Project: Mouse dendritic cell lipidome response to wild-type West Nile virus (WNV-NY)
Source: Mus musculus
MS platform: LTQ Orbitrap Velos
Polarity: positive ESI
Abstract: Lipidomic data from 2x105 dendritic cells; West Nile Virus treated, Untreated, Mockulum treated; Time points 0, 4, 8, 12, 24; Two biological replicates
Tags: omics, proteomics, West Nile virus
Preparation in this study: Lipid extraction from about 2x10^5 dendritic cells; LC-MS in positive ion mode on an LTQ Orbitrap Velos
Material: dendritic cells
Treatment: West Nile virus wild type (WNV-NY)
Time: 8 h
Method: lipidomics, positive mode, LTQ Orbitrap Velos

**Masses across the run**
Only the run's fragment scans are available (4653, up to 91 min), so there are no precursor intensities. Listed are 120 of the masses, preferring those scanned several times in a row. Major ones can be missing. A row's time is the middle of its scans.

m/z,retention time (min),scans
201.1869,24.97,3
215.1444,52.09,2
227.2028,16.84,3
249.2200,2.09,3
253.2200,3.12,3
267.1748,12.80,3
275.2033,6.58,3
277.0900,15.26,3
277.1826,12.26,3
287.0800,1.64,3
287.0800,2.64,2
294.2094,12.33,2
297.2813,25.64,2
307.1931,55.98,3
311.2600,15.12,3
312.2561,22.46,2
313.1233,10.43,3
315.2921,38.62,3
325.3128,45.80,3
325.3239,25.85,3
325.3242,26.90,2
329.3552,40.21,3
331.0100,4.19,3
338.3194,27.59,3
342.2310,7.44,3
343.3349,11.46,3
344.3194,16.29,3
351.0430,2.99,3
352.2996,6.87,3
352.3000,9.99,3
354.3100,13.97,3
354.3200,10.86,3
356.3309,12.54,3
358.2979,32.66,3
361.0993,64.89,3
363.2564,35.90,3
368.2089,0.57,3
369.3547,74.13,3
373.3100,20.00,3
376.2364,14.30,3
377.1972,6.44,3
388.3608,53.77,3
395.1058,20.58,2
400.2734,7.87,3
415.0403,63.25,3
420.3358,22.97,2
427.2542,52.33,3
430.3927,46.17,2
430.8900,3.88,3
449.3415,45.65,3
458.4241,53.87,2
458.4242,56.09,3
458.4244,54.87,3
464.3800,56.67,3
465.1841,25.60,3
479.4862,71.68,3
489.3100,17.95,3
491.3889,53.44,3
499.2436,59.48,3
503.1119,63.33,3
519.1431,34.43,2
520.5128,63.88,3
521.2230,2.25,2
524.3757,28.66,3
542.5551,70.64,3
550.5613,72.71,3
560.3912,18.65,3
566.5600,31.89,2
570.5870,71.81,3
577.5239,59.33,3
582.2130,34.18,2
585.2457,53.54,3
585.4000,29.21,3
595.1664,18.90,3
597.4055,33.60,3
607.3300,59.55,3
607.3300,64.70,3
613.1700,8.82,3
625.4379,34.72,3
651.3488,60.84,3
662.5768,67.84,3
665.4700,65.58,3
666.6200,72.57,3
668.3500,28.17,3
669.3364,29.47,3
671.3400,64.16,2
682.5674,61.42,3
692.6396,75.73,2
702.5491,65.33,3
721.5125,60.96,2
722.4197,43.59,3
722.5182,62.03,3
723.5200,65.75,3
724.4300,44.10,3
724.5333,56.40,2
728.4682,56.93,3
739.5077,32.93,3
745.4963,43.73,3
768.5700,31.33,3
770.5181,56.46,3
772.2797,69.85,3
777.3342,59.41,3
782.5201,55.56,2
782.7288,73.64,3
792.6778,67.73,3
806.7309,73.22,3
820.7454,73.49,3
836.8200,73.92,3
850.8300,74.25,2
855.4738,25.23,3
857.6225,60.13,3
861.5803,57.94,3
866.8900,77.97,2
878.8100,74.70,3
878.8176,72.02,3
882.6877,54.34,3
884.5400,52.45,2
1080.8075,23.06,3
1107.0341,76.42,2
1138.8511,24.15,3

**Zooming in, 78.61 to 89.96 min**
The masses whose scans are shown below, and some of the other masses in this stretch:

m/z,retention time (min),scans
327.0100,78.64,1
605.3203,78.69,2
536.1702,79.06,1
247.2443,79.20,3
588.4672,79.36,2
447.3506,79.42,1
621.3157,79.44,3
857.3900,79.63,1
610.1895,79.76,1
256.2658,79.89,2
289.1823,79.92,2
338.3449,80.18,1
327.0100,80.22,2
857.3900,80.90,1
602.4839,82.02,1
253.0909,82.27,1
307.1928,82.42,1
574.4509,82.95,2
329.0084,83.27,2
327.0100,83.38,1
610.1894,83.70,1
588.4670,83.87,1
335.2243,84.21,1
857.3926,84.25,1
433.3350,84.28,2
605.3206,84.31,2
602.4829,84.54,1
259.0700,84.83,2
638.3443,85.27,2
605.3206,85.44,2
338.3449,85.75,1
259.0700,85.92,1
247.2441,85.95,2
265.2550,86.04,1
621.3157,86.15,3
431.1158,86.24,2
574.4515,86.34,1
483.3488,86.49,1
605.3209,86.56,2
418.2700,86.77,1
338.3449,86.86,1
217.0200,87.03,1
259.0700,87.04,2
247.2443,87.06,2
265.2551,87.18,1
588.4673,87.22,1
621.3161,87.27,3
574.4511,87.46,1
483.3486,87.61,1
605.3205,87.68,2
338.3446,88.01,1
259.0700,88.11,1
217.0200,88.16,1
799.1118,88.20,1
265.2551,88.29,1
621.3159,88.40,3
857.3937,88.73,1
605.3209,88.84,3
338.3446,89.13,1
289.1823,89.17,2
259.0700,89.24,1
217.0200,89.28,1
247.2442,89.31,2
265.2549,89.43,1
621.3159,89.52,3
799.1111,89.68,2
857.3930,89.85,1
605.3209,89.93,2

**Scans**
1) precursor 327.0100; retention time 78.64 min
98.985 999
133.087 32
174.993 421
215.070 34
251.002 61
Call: Tentative composition C9H19Cl3O4P+. (p = 0.88) Likely class: Organic phosphoric acids and derivatives.

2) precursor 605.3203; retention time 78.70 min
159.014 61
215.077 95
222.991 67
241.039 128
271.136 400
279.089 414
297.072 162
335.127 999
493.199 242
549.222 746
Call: The ion is C33H51O6P2+. A better scan would help confirm this.

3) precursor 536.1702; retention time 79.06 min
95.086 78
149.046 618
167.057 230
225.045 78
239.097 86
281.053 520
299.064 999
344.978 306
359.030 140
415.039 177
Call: By mass alone: 149.046 C5H9O5+, 95.086 C7H11+.

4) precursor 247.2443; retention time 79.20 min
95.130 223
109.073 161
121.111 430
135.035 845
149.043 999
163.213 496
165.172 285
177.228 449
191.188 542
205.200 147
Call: The ion is C18H31+. A better scan would help confirm this. Much of the strong signal is not assigned to this ion.

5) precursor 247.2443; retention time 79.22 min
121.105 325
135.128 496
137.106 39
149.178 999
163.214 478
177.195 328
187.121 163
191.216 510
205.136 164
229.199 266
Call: The ion is C18H31+. A better scan would help confirm this. Much of the strong signal is not assigned to this ion.

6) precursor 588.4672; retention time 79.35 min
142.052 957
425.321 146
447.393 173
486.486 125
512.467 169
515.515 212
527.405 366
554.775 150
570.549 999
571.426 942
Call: Tentative composition C36H62NO5+.

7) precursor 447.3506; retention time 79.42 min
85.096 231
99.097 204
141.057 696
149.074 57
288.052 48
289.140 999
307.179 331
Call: Tentative composition C28H47O4+. This spectrum alone may not be enough to confirm it. Much of the strong signal is not assigned to this ion.

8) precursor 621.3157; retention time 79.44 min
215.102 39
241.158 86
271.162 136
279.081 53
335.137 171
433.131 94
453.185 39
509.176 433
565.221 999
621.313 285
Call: The ion is C33H51O7P2+. A better scan would help confirm this. Much of the strong signal is not assigned to this ion.

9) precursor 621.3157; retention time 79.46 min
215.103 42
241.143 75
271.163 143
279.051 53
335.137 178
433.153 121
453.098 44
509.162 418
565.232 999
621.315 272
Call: The ion is C33H51O7P2+. A better scan would help confirm this. Much of the strong signal is not assigned to this ion.

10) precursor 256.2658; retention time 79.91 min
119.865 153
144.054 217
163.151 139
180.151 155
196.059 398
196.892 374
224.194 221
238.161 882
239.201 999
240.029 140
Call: Tentative composition C16H34NO+. Much of the strong signal is not assigned to this ion.

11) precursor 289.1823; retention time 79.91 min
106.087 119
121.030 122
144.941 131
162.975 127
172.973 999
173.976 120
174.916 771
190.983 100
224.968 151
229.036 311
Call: No annotation.

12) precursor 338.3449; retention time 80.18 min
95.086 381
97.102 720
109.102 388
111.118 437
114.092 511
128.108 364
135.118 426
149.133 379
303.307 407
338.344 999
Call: Lipid FA 22:1 amide (C22H43NO, [M+H]+); chains and positions are not fixed. (p = 0.97).
Fragment ions: 95.086 C7H11+; 97.102 C7H13+; 109.102 C8H13+; 111.118 C8H15+; 114.092 C6H12NO+; 128.108 C7H14NO+; 135.118 C10H15+; 149.133 C11H17+; 303.307 C22H39+ (loss of H2O + NH3); 338.344 C22H44NO+ precursor

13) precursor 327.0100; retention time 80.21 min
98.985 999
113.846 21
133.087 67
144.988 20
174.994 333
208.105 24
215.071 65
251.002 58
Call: Tentative composition C9H19Cl3O4P+. (p = 0.88)

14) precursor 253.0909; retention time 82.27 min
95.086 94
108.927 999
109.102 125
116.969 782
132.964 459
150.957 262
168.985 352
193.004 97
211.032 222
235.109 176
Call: By mass alone: 109.102 C8H13+, 95.086 C7H11+.

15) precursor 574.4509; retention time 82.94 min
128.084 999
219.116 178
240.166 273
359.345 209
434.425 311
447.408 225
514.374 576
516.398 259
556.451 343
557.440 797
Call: Tentative composition C35H60NO5+.

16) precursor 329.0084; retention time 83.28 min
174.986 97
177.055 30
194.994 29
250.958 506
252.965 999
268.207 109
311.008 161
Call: Reads as inorganic or metal-containing ion. (p = 0.80)

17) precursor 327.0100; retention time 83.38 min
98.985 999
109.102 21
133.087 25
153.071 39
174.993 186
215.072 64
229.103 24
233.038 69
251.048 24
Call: Tentative composition C9H19Cl3O4P+. (p = 0.88) Likely class: Organic phosphoric acids and derivatives.

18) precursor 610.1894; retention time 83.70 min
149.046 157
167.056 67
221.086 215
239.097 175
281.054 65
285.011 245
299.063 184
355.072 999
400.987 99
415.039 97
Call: Reads as siloxane background ion. (p = 0.95)

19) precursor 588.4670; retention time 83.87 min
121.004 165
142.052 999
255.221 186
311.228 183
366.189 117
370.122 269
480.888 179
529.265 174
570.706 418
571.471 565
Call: Tentative composition C36H62NO5+.

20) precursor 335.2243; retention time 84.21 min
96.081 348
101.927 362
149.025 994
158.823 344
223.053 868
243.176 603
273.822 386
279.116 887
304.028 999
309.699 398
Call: Tentative composition C20H31O4+.

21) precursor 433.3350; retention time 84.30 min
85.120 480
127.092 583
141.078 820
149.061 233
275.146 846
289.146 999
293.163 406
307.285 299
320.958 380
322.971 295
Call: Tentative composition C27H45O4+. Much of the strong signal is not assigned to this ion.

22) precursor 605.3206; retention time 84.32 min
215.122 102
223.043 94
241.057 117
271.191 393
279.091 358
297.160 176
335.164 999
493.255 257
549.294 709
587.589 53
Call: The ion is C33H51O6P2+. A better scan would help confirm this.

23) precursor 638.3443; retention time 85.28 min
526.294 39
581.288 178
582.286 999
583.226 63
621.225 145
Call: Formula only (level 4): C37H41F2N7O, [M+H]+.
Fragment ions: 581.288 C34H35F2N6O+ (loss of C3H7N); 582.286 C33H34F2N7O+ (loss of C4H8)

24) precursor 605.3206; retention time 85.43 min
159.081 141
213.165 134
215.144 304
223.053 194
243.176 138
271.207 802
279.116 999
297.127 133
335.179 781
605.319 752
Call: Putatively Bis (2,4-di-tert-butylphenyl) pentaerythritol diphosphite (C33H50O6P2, [M+H]+): CC(C)(C)c1ccc(OP2OCC3(CO2)COP(Oc2ccc(C(C)(C)C)cc2C(C)(C)C)OC3)c(C(C)(C)C)c1.
Fragment ions: 159.081 C11H11O+; 213.165 C16H21+; 215.144 C15H19O+; 223.053 C11H12O3P+; 243.176 C17H23O+; 271.207 C19H27O+; 279.116 C15H20O3P+; 335.179 C19H28O3P+; 605.319 C33H51O6P2+ precursor

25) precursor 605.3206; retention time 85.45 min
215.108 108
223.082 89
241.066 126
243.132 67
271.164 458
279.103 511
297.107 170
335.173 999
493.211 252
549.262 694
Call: Likely Bis (2,4-di-tert-butylphenyl) pentaerythritol diphosphite, CC(C)(C)c1ccc(OP2OCC3(CO2)COP(Oc2ccc(C(C)(C)C)cc2C(C)(C)C)OC3)c(C(C)(C)C)c1 (C33H50O6P2, [M+H]+). (p = 0.73). Likely class: Benzene and substituted derivatives. A better scan would help confirm this.
Ranked candidates for C33H50O6P2 [M+H]+: Bis (2,4-di-tert-butylphenyl) pentaerythritol diphosphite, CC(C)(C)c1ccc(OP2OCC3(CO2)COP(Oc2ccc(C(C)(C)C)cc2C(C)(C)C)OC3)c(C(C)(C)C)c1: 73%; none of these: 27%
Fragment ions: 215.108 C14H15O2+; 279.103 C18H15O3+

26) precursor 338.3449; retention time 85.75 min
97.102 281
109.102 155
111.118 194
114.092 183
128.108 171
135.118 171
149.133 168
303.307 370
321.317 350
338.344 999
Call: C22H44NO+; most likely C22H43NO as [M+H]+. No structure assigned. (p = 0.97). Likely class: Fatty Acyls.
Fragment ions: 97.102 C7H13+; 109.102 C8H13+; 111.118 C8H15+; 114.092 C6H12NO+; 128.108 C7H14NO+; 135.118 C10H15+; 149.133 C11H17+; 303.307 C22H39+ (loss of H2O + NH3); 321.317 C22H41O+ (loss of NH3); 338.344 C22H44NO+ precursor

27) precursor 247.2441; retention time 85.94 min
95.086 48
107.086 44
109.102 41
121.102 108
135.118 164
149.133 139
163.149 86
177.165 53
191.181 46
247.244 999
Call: The ion is C18H31+. (p = 1.00).
Fragment ions: 95.086 C7H11+; 107.086 C8H11+; 109.102 C8H13+; 121.102 C9H13+; 135.118 C10H15+; 149.133 C11H17+ (loss of C7H14); 163.149 C12H19+ (loss of C6H12); 177.165 C13H21+ (loss of C5H10); 191.181 C14H23+ (loss of C4H8); 247.244 C18H31+ precursor

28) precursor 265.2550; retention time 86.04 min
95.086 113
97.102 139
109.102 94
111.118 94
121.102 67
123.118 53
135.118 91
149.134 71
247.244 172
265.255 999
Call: The ion is C18H33O+. (p = 1.00). Likely class: Fatty Acyls.
Fragment ions: 95.086 C7H11+; 97.102 C7H13+; 109.102 C8H13+; 111.118 C8H15+; 121.102 C9H13+; 123.118 C9H15+; 135.118 C10H15+; 149.134 C11H17+; 247.244 C18H31+ (loss of H2O); 265.255 C18H33O+ precursor

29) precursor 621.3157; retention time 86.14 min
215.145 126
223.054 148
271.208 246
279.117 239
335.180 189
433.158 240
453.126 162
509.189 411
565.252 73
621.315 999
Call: C33H51O7P2+; most likely C33H50O7P2 as [M+H]+. No structure assigned. (p = 0.96). Likely class: Benzene and substituted derivatives.
Fragment ions: 215.145 C15H19O+; 223.054 C11H12O3P+; 271.208 C19H27O+; 279.117 C15H20O3P+; 335.180 C19H28O3P+; 433.158 C19H31O7P2+; 453.126 C21H27O7P2+; 509.189 C25H35O7P2+; 565.252 C29H43O7P2+ (loss of C4H8); 621.315 C33H51O7P2+ precursor

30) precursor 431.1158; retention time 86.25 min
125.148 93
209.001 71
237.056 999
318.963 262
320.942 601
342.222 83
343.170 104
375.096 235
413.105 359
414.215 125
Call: Tentative composition C25H19O7+. (p = 0.68).
Fragment ions: 237.056 C15H9O3+; 413.105 C25H17O6+ (loss of H2O)

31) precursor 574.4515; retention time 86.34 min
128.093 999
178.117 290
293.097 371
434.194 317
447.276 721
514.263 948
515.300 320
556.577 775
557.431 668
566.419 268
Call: Tentative composition C35H60NO5+. Much of the strong signal is not assigned to this ion.

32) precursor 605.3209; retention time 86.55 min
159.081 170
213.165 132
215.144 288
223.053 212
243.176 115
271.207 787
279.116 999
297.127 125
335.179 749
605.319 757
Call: C33H50O6P2, seen as [M+H]+. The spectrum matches Bis (2,4-di-tert-butylphenyl) pentaerythritol diphosphite, CC(C)(C)c1ccc(OP2OCC3(CO2)COP(Oc2ccc(C(C)(C)C)cc2C(C)(C)C)OC3)c(C(C)(C)C)c1 (MSI level 2).
Fragment ions: 159.081 C11H11O+; 213.165 C16H21+; 215.144 C15H19O+; 223.053 C11H12O3P+; 243.176 C17H23O+; 271.207 C19H27O+; 279.116 C15H20O3P+; 335.179 C19H28O3P+; 605.319 C33H51O6P2+ precursor

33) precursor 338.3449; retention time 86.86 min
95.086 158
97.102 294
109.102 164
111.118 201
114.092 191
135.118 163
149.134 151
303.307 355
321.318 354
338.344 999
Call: C22H44NO+; most likely C22H43NO as [M+H]+. No structure assigned. (p = 0.97). Likely class: Fatty Acyls.
Fragment ions: 95.086 C7H11+; 97.102 C7H13+; 109.102 C8H13+; 111.118 C8H15+; 114.092 C6H12NO+; 135.118 C10H15+; 149.134 C11H17+; 303.307 C22H39+ (loss of H2O + NH3); 321.318 C22H41O+ (loss of NH3); 338.344 C22H44NO+ precursor

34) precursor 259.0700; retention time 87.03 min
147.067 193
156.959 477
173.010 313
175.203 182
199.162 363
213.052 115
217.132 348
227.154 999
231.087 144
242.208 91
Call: By mass alone: 147.067 C6H11O4+.

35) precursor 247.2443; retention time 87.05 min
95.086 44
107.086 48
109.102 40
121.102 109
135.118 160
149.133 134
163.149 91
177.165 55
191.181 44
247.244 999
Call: The ion is C18H31+. (p = 1.00).
Fragment ions: 95.086 C7H11+; 107.086 C8H11+; 109.102 C8H13+; 121.102 C9H13+; 135.118 C10H15+; 149.133 C11H17+ (loss of C7H14); 163.149 C12H19+ (loss of C6H12); 177.165 C13H21+ (loss of C5H10); 191.181 C14H23+ (loss of C4H8); 247.244 C18H31+ precursor

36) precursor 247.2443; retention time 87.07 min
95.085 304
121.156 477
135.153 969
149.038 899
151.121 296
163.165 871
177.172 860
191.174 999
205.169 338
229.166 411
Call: The ion is C18H31+. A better scan would help confirm this. Much of the strong signal is not assigned to this ion.

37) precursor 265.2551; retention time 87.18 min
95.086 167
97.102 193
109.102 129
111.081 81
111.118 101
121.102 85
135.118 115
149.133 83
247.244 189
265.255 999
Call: The ion is C18H33O+. (p = 1.00). Likely class: Fatty Acyls.
Fragment ions: 95.086 C7H11+; 97.102 C7H13+; 109.102 C8H13+; 111.081 C7H11O+; 111.118 C8H15+; 121.102 C9H13+; 135.118 C10H15+; 149.133 C11H17+; 247.244 C18H31+ (loss of H2O); 265.255 C18H33O+ precursor

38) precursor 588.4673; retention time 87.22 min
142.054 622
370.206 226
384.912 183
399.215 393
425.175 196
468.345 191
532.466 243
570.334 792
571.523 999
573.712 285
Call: Tentative composition C36H62NO5+. Much of the strong signal is not assigned to this ion.

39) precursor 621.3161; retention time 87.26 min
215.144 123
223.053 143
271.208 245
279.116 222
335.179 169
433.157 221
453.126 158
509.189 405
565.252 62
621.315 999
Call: C33H51O7P2+; most likely C33H50O7P2 as [M+H]+. No structure assigned. (p = 0.96).
Fragment ions: 215.144 C15H19O+; 223.053 C11H12O3P+; 271.208 C19H27O+; 279.116 C15H20O3P+; 335.179 C19H28O3P+; 433.157 C19H31O7P2+; 453.126 C21H27O7P2+; 509.189 C25H35O7P2+; 565.252 C29H43O7P2+ (loss of C4H8); 621.315 C33H51O7P2+ precursor

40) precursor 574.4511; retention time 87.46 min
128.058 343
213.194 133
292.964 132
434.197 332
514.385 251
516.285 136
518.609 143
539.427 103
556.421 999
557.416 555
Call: Tentative composition C35H60NO5+.

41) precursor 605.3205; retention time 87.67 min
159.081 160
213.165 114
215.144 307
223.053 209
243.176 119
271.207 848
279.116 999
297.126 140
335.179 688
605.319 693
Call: Neutral formula C33H50O6P2 ([M+H]+); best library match Bis (2,4-di-tert-butylphenyl) pentaerythritol diphosphite, SMILES CC(C)(C)c1ccc(OP2OCC3(CO2)COP(Oc2ccc(C(C)(C)C)cc2C(C)(C)C)OC3)c(C(C)(C)C)c1.
Fragment ions: 159.081 C11H11O+; 213.165 C16H21+; 215.144 C15H19O+; 223.053 C11H12O3P+; 243.176 C17H23O+; 271.207 C19H27O+; 279.116 C15H20O3P+; 335.179 C19H28O3P+; 605.319 C33H51O6P2+ precursor

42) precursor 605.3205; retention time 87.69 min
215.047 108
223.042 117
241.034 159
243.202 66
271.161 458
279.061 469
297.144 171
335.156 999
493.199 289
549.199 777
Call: The ion is C33H51O6P2+. A better scan would help confirm this.

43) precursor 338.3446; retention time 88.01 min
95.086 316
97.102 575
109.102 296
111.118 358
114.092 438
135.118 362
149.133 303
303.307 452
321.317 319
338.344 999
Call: Lipid FA 22:1 amide (C22H43NO, [M+H]+); chains and positions are not fixed. (p = 0.97).
Fragment ions: 95.086 C7H11+; 97.102 C7H13+; 109.102 C8H13+; 111.118 C8H15+; 114.092 C6H12NO+; 135.118 C10H15+; 149.133 C11H17+; 303.307 C22H39+ (loss of H2O + NH3); 321.317 C22H41O+ (loss of NH3); 338.344 C22H44NO+ precursor

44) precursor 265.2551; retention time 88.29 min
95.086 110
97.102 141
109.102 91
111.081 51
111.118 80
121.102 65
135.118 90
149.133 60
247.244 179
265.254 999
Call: The ion is C18H33O+. (p = 1.00). Likely class: Fatty Acyls.
Fragment ions: 95.086 C7H11+; 97.102 C7H13+; 109.102 C8H13+; 111.081 C7H11O+; 111.118 C8H15+; 121.102 C9H13+; 135.118 C10H15+; 149.133 C11H17+; 247.244 C18H31+ (loss of H2O); 265.254 C18H33O+ precursor

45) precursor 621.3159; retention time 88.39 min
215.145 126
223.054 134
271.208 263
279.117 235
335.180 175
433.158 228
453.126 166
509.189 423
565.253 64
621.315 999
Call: C33H51O7P2+; most likely C33H50O7P2 as [M+H]+. No structure assigned. (p = 0.96). Likely class: Benzene and substituted derivatives.
Fragment ions: 215.145 C15H19O+; 223.054 C11H12O3P+; 271.208 C19H27O+; 279.117 C15H20O3P+; 335.180 C19H28O3P+; 433.158 C19H31O7P2+; 453.126 C21H27O7P2+; 509.189 C25H35O7P2+; 565.253 C29H43O7P2+ (loss of C4H8); 621.315 C33H51O7P2+ precursor

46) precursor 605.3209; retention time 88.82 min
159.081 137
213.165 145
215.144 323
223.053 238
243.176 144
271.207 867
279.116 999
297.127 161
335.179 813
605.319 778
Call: C33H50O6P2, seen as [M+H]+. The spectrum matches Bis (2,4-di-tert-butylphenyl) pentaerythritol diphosphite, CC(C)(C)c1ccc(OP2OCC3(CO2)COP(Oc2ccc(C(C)(C)C)cc2C(C)(C)C)OC3)c(C(C)(C)C)c1 (MSI level 2).
Fragment ions: 159.081 C11H11O+; 213.165 C16H21+; 215.144 C15H19O+; 223.053 C11H12O3P+; 243.176 C17H23O+; 271.207 C19H27O+; 279.116 C15H20O3P+; 335.179 C19H28O3P+; 605.319 C33H51O6P2+ precursor

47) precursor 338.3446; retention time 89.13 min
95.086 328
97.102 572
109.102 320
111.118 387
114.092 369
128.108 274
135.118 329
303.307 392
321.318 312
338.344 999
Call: Lipid FA 22:1 amide (C22H43NO, [M+H]+); chains and positions are not fixed. (p = 0.98).
Fragment ions: 95.086 C7H11+; 97.102 C7H13+; 109.102 C8H13+; 111.118 C8H15+; 114.092 C6H12NO+; 128.108 C7H14NO+; 135.118 C10H15+; 303.307 C22H39+ (loss of H2O + NH3); 321.318 C22H41O+ (loss of NH3); 338.344 C22H44NO+ precursor

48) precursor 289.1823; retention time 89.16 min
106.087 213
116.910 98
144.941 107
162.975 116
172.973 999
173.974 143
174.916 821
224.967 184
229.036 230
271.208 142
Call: No annotation.

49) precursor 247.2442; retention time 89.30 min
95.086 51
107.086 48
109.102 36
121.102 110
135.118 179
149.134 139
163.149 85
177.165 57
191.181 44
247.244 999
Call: The ion is C18H31+. (p = 1.00).
Fragment ions: 95.086 C7H11+; 107.086 C8H11+; 109.102 C8H13+; 121.102 C9H13+; 135.118 C10H15+; 149.134 C11H17+ (loss of C7H14); 163.149 C12H19+ (loss of C6H12); 177.165 C13H21+ (loss of C5H10); 191.181 C14H23+ (loss of C4H8); 247.244 C18H31+ precursor

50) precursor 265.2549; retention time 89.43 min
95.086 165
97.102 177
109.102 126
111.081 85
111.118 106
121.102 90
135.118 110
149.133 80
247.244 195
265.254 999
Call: The ion is C18H33O+. (p = 1.00). Likely class: Fatty Acyls.
Fragment ions: 95.086 C7H11+; 97.102 C7H13+; 109.102 C8H13+; 111.081 C7H11O+; 111.118 C8H15+; 121.102 C9H13+; 135.118 C10H15+; 149.133 C11H17+; 247.244 C18H31+ (loss of H2O); 265.254 C18H33O+ precursor

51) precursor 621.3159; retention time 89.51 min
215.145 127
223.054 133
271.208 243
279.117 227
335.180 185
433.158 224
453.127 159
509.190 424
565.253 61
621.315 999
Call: C33H51O7P2+; most likely C33H50O7P2 as [M+H]+. No structure assigned. (p = 0.96). Likely class: Benzene and substituted derivatives.
Fragment ions: 215.145 C15H19O+; 223.054 C11H12O3P+; 271.208 C19H27O+; 279.117 C15H20O3P+; 335.180 C19H28O3P+; 433.158 C19H31O7P2+; 453.127 C21H27O7P2+; 509.190 C25H35O7P2+; 565.253 C29H43O7P2+ (loss of C4H8); 621.315 C33H51O7P2+ precursor

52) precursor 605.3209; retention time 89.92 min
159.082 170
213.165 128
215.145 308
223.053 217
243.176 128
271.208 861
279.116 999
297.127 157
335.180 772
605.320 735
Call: [M+H]+, C33H50O6P2, CC(C)(C)c1ccc(OP2OCC3(CO2)COP(Oc2ccc(C(C)(C)C)cc2C(C)(C)C)OC3)c(C(C)(C)C)c1, Bis (2,4-di-tert-butylphenyl) pentaerythritol diphosphite [level 2] Stereochemistry is not determined.
Fragment ions: 159.082 C11H11O+; 213.165 C16H21+; 215.145 C15H19O+; 223.053 C11H12O3P+; 243.176 C17H23O+; 271.208 C19H27O+; 279.116 C15H20O3P+; 335.180 C19H28O3P+; 605.320 C33H51O6P2+ precursor

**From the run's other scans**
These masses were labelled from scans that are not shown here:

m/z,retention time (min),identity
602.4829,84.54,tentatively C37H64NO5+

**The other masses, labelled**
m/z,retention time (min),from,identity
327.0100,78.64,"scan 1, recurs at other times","tentatively C9H19Cl3O4P+ (perhaps background, or a peak's tail)"
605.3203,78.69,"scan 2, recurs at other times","probably C33H51O6P2+ (perhaps background, or a peak's tail)"
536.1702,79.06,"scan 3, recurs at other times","unknown (perhaps background, or a peak's tail)"
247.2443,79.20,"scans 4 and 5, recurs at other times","probably C18H31+ (the spectrum may be mixed) (perhaps background, or a peak's tail)"
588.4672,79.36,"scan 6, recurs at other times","tentatively C36H62NO5+ (perhaps background, or a peak's tail)"
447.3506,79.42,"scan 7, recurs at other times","tentatively C28H47O4+ (the spectrum may be mixed) (perhaps background, or a peak's tail)"
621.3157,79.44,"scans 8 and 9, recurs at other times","probably C33H51O7P2+ (the spectrum may be mixed) (perhaps background, or a peak's tail)"
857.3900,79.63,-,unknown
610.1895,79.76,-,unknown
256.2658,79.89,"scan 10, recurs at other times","tentatively C16H34NO+ (the spectrum may be mixed) (perhaps background, or a peak's tail)"
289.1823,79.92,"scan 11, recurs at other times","unknown (perhaps background, or a peak's tail)"
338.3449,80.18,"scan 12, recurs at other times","FA 22:1 amide, C22H43NO [M+H]+, usually a lab contaminant (perhaps background, or a peak's tail)"
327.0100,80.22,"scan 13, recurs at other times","tentatively C9H19Cl3O4P+ (perhaps background, or a peak's tail)"
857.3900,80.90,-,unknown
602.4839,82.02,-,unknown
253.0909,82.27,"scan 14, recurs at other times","unknown (perhaps background, or a peak's tail)"
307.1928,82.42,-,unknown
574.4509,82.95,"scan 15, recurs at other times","tentatively C35H60NO5+ (perhaps background, or a peak's tail)"
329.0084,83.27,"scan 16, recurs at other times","probably an inorganic or metal-containing ion (perhaps background, or a peak's tail)"
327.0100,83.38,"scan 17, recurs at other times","tentatively C9H19Cl3O4P+ (perhaps background, or a peak's tail)"
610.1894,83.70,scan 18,probably a siloxane background ion
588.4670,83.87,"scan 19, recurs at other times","tentatively C36H62NO5+ (perhaps background, or a peak's tail)"
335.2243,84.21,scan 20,tentatively C20H31O4+
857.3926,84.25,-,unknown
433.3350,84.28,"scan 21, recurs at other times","tentatively C27H45O4+ (the spectrum may be mixed) (perhaps background, or a peak's tail)"
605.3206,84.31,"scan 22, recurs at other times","probably C33H51O6P2+ (perhaps background, or a peak's tail)"
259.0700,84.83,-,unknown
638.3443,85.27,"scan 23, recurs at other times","probably C37H41F2N7O [M+H]+ (perhaps background, or a peak's tail)"
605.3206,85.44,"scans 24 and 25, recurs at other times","putatively Bis (2,4-di-tert-butylphenyl) pentaerythritol diphosphite, C33H50O6P2 [M+H]+, usually a lab contaminant (perhaps background, or a peak's tail)"
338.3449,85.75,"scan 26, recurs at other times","probably C22H43NO [M+H]+ (perhaps background, or a peak's tail)"
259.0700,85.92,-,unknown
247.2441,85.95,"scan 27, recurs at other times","C18H31+ (perhaps background, or a peak's tail)"
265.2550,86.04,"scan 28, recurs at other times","C18H33O+ (perhaps background, or a peak's tail)"
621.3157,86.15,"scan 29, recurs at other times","probably C33H50O7P2 [M+H]+ (perhaps background, or a peak's tail)"
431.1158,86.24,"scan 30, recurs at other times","tentatively C25H19O7+ (perhaps background, or a peak's tail)"
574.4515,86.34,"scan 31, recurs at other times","tentatively C35H60NO5+ (the spectrum may be mixed) (perhaps background, or a peak's tail)"
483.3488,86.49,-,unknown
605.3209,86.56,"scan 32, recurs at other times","putatively Bis (2,4-di-tert-butylphenyl) pentaerythritol diphosphite, C33H50O6P2 [M+H]+, usually a lab contaminant (perhaps background, or a peak's tail)"
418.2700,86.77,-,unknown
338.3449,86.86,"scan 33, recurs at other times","probably C22H43NO [M+H]+ (perhaps background, or a peak's tail)"
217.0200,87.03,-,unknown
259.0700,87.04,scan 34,unknown
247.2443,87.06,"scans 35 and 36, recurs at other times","C18H31+ (perhaps background, or a peak's tail)"
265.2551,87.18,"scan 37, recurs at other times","C18H33O+ (perhaps background, or a peak's tail)"
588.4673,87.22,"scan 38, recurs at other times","tentatively C36H62NO5+ (the spectrum may be mixed) (perhaps background, or a peak's tail)"
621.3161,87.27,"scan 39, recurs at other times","probably C33H50O7P2 [M+H]+ (perhaps background, or a peak's tail)"
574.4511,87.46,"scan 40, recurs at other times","tentatively C35H60NO5+ (perhaps background, or a peak's tail)"
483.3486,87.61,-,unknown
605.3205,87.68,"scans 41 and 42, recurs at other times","putatively Bis (2,4-di-tert-butylphenyl) pentaerythritol diphosphite, C33H50O6P2 [M+H]+, usually a lab contaminant (perhaps background, or a peak's tail)"
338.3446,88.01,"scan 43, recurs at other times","FA 22:1 amide, C22H43NO [M+H]+, usually a lab contaminant (perhaps background, or a peak's tail)"
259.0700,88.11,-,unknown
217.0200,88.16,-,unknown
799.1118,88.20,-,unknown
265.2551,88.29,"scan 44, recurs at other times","C18H33O+ (perhaps background, or a peak's tail)"
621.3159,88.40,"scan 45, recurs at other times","probably C33H50O7P2 [M+H]+ (perhaps background, or a peak's tail)"
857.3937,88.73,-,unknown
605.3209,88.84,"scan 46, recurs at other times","putatively Bis (2,4-di-tert-butylphenyl) pentaerythritol diphosphite, C33H50O6P2 [M+H]+, usually a lab contaminant (perhaps background, or a peak's tail)"
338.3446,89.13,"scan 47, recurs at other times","FA 22:1 amide, C22H43NO [M+H]+, usually a lab contaminant (perhaps background, or a peak's tail)"
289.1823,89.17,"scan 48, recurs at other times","unknown (perhaps background, or a peak's tail)"
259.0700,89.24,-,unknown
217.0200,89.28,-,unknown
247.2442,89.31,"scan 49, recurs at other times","C18H31+ (perhaps background, or a peak's tail)"
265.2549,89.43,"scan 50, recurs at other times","C18H33O+ (perhaps background, or a peak's tail)"
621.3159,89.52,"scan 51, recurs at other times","probably C33H50O7P2 [M+H]+ (perhaps background, or a peak's tail)"
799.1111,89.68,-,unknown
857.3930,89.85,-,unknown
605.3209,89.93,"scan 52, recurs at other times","putatively Bis (2,4-di-tert-butylphenyl) pentaerythritol diphosphite, C33H50O6P2 [M+H]+, usually a lab contaminant (perhaps background, or a peak's tail)"